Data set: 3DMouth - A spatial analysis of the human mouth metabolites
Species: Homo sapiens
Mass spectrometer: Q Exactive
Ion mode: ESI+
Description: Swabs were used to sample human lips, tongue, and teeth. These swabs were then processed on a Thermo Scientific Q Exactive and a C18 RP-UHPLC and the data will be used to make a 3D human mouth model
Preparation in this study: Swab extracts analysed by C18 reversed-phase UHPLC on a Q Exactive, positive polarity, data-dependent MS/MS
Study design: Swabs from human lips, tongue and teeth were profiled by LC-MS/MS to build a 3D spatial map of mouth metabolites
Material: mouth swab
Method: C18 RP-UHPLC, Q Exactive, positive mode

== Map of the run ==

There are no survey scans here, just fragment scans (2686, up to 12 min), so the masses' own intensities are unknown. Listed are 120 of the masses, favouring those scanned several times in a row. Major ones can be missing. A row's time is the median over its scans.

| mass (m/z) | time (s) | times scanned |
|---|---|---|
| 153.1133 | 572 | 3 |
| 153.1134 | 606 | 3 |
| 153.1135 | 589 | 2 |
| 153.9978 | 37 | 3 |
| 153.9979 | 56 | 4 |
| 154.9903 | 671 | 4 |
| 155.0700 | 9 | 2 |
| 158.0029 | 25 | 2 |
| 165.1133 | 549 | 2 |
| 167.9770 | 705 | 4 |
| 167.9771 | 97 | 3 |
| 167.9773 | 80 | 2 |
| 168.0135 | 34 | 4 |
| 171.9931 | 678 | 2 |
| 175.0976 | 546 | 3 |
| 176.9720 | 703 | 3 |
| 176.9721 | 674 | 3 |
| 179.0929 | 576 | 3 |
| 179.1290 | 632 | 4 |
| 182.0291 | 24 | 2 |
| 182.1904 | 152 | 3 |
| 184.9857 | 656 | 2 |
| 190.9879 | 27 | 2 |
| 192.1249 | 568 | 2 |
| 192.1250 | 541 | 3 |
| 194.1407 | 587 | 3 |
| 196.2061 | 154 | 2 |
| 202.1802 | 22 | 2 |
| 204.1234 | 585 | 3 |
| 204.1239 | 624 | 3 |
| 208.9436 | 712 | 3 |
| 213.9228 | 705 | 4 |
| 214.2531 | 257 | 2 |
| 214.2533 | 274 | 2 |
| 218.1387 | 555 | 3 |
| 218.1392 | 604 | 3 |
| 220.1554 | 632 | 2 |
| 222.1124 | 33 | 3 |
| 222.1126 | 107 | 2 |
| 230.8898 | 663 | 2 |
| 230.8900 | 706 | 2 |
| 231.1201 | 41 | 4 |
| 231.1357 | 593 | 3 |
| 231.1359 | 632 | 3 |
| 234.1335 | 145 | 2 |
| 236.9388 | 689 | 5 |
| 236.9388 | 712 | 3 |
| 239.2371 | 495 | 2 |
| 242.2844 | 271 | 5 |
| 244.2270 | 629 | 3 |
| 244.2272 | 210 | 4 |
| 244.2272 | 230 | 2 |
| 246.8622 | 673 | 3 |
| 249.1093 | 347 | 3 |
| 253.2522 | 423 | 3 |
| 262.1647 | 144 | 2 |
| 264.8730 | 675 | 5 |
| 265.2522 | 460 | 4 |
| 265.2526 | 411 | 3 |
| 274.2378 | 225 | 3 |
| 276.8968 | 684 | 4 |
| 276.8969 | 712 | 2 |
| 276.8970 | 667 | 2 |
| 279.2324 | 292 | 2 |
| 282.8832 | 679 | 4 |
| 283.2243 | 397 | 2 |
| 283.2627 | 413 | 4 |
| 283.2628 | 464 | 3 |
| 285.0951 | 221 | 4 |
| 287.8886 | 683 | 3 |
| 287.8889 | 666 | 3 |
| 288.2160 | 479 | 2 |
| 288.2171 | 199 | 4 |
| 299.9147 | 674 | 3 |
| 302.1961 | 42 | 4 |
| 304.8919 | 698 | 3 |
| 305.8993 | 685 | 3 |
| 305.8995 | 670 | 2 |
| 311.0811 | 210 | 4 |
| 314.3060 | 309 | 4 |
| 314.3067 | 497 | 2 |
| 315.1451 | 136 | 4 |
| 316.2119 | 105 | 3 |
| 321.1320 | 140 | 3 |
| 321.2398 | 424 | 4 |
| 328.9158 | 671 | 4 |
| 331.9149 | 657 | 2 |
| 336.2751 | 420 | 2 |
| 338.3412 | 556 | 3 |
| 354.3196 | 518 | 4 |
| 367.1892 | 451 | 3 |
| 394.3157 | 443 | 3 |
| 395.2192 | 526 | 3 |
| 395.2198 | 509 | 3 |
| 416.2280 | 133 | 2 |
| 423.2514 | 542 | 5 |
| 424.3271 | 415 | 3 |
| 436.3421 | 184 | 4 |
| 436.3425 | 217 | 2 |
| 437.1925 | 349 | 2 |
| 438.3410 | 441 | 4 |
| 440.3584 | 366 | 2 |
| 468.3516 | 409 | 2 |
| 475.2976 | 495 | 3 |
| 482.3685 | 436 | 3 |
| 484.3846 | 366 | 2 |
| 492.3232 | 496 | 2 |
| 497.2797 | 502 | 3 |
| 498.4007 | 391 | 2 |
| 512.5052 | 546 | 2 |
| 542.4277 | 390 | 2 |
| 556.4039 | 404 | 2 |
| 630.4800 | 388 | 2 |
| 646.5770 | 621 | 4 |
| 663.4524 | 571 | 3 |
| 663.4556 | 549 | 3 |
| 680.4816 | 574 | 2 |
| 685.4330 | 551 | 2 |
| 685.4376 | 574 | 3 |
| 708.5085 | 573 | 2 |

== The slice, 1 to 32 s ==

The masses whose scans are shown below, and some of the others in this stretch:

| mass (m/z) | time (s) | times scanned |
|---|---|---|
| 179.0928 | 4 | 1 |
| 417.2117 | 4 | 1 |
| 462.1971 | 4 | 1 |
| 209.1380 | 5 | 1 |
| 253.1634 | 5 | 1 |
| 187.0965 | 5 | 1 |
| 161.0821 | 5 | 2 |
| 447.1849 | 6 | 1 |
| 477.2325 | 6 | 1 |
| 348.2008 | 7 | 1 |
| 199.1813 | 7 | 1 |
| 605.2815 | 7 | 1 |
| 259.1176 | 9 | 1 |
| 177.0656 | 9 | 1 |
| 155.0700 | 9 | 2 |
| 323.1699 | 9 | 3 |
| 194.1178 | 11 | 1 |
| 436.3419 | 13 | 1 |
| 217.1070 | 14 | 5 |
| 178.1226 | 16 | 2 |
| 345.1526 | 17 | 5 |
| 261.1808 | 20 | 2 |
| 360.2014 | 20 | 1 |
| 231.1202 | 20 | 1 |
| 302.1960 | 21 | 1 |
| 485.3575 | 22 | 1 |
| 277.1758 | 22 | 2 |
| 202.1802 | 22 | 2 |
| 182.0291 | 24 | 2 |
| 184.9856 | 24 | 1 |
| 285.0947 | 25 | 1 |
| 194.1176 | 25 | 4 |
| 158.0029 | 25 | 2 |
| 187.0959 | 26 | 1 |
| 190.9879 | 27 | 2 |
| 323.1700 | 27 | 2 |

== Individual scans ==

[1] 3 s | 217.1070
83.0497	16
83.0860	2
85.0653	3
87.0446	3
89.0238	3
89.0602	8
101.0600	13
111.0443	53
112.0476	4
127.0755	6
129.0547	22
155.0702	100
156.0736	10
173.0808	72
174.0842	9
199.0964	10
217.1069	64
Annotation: The ion is C10H17O5+. Possibly formed in the source.
Assigned peaks:
  83.0497: C5H7O+
  89.0602: C4H9O2+
  101.0600: C5H9O2+
  111.0443: C6H7O2+
  127.0755: C7H11O2+ loss of C3H6O3
  129.0547: C6H9O3+ loss of C4H8O2
  173.0808: C8H13O4+ loss of C2H4O
  199.0964: C10H15O4+ loss of H2O
  217.1069: C10H17O5+ precursor

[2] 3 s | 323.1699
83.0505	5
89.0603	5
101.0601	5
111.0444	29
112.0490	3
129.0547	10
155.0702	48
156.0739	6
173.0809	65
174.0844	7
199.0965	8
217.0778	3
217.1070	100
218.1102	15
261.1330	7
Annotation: The ion is C14H27O8+. Class: Fatty Acyls.
Assigned peaks:
  83.0505: C5H7O+
  89.0603: C4H9O2+
  101.0601: C5H9O2+
  111.0444: C6H7O2+
  129.0547: C6H9O3+
  173.0809: C8H13O4+
  217.1070: C10H17O5+
  261.1330: C12H21O6+ loss of C2H6O2

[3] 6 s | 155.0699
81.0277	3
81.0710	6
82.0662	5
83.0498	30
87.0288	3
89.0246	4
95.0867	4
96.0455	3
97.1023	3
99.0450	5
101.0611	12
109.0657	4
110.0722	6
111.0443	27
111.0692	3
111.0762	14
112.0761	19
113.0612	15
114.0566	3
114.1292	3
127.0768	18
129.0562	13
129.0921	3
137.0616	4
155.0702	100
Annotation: The ion is C8H11O3+. Possibly formed in the source.
Assigned peaks:
  81.0710: C6H9+ loss of C2H2O3
  83.0498: C5H7O+ loss of C3H4O2
  89.0246: C3H5O3+ loss of C5H6
  99.0450: C5H7O2+ loss of C3H4O
  101.0611: C5H9O2+ loss of C3H2O
  109.0657: C7H9O+ loss of CH2O2
  111.0443: C6H7O2+ loss of C2H4O
  113.0612: C6H9O2+ loss of C2H2O
  127.0768: C7H11O2+ loss of CO
  129.0562: C6H9O3+ loss of C2H2
  137.0616: C8H9O2+ loss of H2O

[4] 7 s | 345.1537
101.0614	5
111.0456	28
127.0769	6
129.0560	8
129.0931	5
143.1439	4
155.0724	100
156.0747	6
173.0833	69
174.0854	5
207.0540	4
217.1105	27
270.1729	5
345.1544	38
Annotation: The ion is C16H25O8+.
Assigned peaks:
  101.0614: C5H9O2+
  111.0456: C6H7O2+
  127.0769: C7H11O2+
  129.0560: C6H9O3+
  143.1439: C9H19O+
  345.1544: C16H25O8+ precursor

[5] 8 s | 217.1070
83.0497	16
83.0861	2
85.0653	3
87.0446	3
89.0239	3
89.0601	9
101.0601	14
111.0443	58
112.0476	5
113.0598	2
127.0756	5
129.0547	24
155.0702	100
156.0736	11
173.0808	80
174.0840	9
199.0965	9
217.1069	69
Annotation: The ion is C10H17O5+. Possibly formed in the source.
Assigned peaks:
  83.0497: C5H7O+
  89.0601: C4H9O2+
  101.0601: C5H9O2+
  111.0443: C6H7O2+
  127.0756: C7H11O2+ loss of C3H6O3
  129.0547: C6H9O3+ loss of C4H8O2
  173.0808: C8H13O4+ loss of C2H4O
  199.0965: C10H15O4+ loss of H2O
  217.1069: C10H17O5+ precursor

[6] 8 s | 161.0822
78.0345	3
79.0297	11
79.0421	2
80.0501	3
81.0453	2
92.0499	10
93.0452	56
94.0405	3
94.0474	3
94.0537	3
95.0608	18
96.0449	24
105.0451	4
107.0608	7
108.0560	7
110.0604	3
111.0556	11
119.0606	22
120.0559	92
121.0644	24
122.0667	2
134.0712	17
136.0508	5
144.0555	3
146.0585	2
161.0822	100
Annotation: The ion is C8H9N4+.
Assigned peaks:
  79.0297: C4H3N2+ loss of C4H6N2
  92.0499: C6H6N+ loss of C2H3N3
  93.0452: C5H5N2+ loss of C3H4N2
  95.0608: C5H7N2+ loss of C3H2N2
  105.0451: C6H5N2+ loss of C2H4N2
  107.0608: C6H7N2+ loss of C2H2N2
  108.0560: C5H6N3+ loss of C3H3N
  119.0606: C7H7N2+ loss of CH2N2
  120.0559: C6H6N3+ loss of C2H3N
  134.0712: C7H8N3+ loss of HCN
  161.0822: C8H9N4+ precursor

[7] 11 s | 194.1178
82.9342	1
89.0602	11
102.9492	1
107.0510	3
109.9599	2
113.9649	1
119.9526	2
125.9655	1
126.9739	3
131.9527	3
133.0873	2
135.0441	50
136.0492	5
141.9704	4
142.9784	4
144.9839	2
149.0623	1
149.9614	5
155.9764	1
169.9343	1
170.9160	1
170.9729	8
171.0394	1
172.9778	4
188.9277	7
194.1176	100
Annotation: The ion is C11H16NO2+.
Assigned peaks:
  107.0510: C7H7O+ loss of C4H9NO
  135.0441: C8H7O2+ loss of C3H9N
  194.1176: C11H16NO2+ precursor

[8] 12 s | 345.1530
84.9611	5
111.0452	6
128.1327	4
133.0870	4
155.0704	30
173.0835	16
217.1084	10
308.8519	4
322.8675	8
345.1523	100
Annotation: The ion is C14H26NaO8+. Class: Fatty Acyls. Another ion of the same compound would help confirm this.
Assigned peaks:
  111.0452: C6H7O2+
  133.0870: C6H13O3+
  217.1084: C10H17O5+
  345.1523: C14H26NaO8+ precursor

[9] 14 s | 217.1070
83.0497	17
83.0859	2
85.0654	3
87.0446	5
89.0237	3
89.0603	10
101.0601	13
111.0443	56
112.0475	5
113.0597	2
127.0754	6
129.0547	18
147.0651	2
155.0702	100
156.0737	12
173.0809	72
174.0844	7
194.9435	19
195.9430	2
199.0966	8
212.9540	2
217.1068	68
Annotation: The ion is C10H17O5+.
Assigned peaks:
  83.0497: C5H7O+
  87.0446: C4H7O2+
  89.0603: C4H9O2+
  101.0601: C5H9O2+
  111.0443: C6H7O2+
  127.0754: C7H11O2+ loss of C3H6O3
  129.0547: C6H9O3+ loss of C4H8O2
  173.0809: C8H13O4+ loss of C2H4O
  199.0966: C10H15O4+ loss of H2O
  217.1068: C10H17O5+ precursor

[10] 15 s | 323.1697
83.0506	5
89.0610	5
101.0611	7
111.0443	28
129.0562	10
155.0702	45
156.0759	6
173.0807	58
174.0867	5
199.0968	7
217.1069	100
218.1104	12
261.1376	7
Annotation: The ion is C14H27O8+. Class: Fatty Acyls.
Assigned peaks:
  83.0506: C5H7O+
  89.0610: C4H9O2+
  101.0611: C5H9O2+
  111.0443: C6H7O2+
  129.0562: C6H9O3+
  173.0807: C8H13O4+
  217.1069: C10H17O5+

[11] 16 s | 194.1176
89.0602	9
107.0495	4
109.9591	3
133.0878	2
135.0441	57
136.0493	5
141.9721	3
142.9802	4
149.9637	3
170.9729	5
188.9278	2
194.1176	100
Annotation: The ion is C11H16NO2+.
Assigned peaks:
  107.0495: C7H7O+ loss of C4H9NO
  135.0441: C8H7O2+ loss of C3H9N
  194.1176: C11H16NO2+ precursor

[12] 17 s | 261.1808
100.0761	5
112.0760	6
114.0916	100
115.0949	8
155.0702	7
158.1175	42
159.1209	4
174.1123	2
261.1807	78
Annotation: Likely formula C12H24N2O4 ([M+H]+, ion C12H25N2O4+).
Chance of each structure for C12H24N2O4 [M+H]+:
  [O-][N+]1(CCOCCN2CCOCC2)CCOCC1 (in silico) (0.12)
  something else (0.88)
Assigned peaks:
  100.0761: C5H10NO+
  112.0760: C6H10NO+
  114.0916: C6H12NO+
  158.1175: C8H16NO2+
  261.1807: C12H25N2O4+ precursor

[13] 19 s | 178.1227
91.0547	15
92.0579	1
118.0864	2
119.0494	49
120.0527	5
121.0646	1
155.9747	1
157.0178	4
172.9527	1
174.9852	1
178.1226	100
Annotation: The ion is C11H16NO+.
Assigned peaks:
  91.0547: C7H7+ loss of C4H9NO
  119.0494: C8H7O+ loss of C3H9N
  178.1226: C11H16NO+ precursor

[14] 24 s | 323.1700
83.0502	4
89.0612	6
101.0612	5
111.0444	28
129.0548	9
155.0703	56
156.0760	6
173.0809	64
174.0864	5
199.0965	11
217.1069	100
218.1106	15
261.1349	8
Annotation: The ion is C14H27O8+. Class: Fatty Acyls.
Assigned peaks:
  83.0502: C5H7O+
  89.0612: C4H9O2+
  101.0612: C5H9O2+
  111.0444: C6H7O2+
  129.0548: C6H9O3+
  173.0809: C8H13O4+
  217.1069: C10H17O5+
  261.1349: C12H21O6+ loss of C2H6O2

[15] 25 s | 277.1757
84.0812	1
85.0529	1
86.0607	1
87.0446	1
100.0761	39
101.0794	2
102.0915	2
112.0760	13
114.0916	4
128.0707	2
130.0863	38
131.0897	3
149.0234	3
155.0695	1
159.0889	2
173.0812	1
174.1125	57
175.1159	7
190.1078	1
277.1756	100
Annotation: Likely formula C12H24N2O5 ([M+H]+, ion C12H25N2O5+). Class: Oxazinanes.
Chance of each structure for C12H24N2O5 [M+H]+:
  [O-][N+]1(CCOCC[N+]2([O-])CCOCC2)CCOCC1 (in silico) (0.15)
  4-[2-(2-morpholin-4-yloxyethoxy)ethoxy]morpholine, C(CON1CCOCC1)OCCON1CCOCC1 (0.04)
  something else (0.81)
Assigned peaks:
  100.0761: C5H10NO+
  102.0915: C5H12NO+
  112.0760: C6H10NO+
  114.0916: C6H12NO+
  130.0863: C6H12NO2+
  149.0234: C8H5O3+
  174.1125: C8H16NO3+
  277.1756: C12H25N2O5+ precursor

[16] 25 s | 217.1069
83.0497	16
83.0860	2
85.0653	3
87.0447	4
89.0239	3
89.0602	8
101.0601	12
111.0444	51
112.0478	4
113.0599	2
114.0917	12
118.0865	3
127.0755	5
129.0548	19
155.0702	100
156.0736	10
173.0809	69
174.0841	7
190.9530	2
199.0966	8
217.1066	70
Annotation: The ion is C10H17O5+.
Assigned peaks:
  83.0497: C5H7O+
  87.0447: C4H7O2+
  89.0602: C4H9O2+
  101.0601: C5H9O2+
  111.0444: C6H7O2+
  127.0755: C7H11O2+ loss of C3H6O3
  129.0548: C6H9O3+ loss of C4H8O2
  173.0809: C8H13O4+ loss of C2H4O
  199.0966: C10H15O4+ loss of H2O
  217.1066: C10H17O5+ precursor

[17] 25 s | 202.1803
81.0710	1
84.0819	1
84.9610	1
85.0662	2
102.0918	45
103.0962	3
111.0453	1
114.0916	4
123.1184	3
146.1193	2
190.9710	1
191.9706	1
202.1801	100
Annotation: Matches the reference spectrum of 4-Hydroxy-1-(2-hydroxyethyl)-2,2,6,6-tetramethylpiperidine. Formula C11H23NO2, ion [M+H]+, structure CC1(C)CC(O)CC(C)(C)N1CCO.
Assigned peaks:
  81.0710: C6H9+
  84.0819: C5H10N+ tetrahydropyridinium (piperidine type)
  85.0662: C5H9O+
  102.0918: C5H12NO+
  123.1184: C9H15+
  146.1193: C7H16NO2+ loss of C4H8
  202.1801: C11H24NO2+ precursor

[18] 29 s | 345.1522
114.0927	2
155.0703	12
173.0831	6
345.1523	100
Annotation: The ion is C14H26NaO8+. Another ion of the same compound would help confirm this.
Assigned peaks:
  173.0831: C8H13O4+
  345.1523: C14H26NaO8+ precursor

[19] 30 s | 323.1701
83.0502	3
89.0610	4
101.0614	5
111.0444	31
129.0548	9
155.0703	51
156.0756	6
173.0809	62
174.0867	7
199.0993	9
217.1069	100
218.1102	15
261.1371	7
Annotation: The ion is C14H27O8+. Class: Fatty Acyls.
Assigned peaks:
  89.0610: C4H9O2+
  101.0614: C5H9O2+
  111.0444: C6H7O2+
  129.0548: C6H9O3+
  173.0809: C8H13O4+
  217.1069: C10H17O5+

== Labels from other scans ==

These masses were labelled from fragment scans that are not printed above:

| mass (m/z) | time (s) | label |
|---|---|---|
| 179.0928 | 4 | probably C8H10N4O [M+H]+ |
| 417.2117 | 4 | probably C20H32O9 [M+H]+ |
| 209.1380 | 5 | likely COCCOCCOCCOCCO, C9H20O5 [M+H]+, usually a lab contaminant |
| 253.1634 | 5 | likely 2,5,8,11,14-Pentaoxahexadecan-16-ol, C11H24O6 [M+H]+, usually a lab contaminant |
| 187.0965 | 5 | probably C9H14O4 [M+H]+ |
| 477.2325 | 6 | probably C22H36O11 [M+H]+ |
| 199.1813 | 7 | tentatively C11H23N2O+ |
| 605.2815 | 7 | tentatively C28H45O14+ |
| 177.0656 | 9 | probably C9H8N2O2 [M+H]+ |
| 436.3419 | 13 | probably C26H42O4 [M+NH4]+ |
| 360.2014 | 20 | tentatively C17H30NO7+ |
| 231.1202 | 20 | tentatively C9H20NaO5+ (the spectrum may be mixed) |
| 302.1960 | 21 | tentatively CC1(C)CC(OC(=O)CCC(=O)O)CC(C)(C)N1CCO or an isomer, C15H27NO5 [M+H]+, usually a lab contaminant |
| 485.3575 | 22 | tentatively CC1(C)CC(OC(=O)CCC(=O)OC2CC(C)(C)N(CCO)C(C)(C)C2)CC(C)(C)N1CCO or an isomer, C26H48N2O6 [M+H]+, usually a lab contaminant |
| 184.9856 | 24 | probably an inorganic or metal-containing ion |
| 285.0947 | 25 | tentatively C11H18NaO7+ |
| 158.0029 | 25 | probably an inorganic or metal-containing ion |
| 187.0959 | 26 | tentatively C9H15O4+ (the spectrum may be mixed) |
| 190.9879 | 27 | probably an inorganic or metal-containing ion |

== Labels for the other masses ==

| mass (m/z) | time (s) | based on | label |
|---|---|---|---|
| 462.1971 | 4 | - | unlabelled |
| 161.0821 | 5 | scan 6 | C8H9N4+ |
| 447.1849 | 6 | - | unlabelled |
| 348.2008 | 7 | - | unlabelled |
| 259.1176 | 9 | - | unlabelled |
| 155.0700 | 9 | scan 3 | C8H11O3+ |
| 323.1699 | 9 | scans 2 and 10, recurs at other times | C14H27O8+ (perhaps background, or a peak's tail) |
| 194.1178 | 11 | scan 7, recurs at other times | C11H16NO2+ (perhaps background, or a peak's tail) |
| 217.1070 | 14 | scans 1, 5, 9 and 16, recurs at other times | C10H17O5+ (perhaps background, or a peak's tail) |
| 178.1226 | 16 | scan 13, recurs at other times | C11H16NO+ (perhaps background, or a peak's tail) |
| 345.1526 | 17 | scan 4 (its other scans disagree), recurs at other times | C16H25O8+ (perhaps background, or a peak's tail) |
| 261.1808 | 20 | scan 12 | probably C12H24N2O4 [M+H]+ |
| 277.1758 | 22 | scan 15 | probably C12H24N2O5 [M+H]+ |
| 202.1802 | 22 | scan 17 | putatively 4-Hydroxy-1-(2-hydroxyethyl)-2,2,6,6-tetramethylpiperidine, C11H23NO2 [M+H]+, usually a lab contaminant |
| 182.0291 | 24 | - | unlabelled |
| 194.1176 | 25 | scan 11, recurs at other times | C11H16NO2+ (perhaps background, or a peak's tail) |
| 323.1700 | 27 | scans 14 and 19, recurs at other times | C14H27O8+ (perhaps background, or a peak's tail) |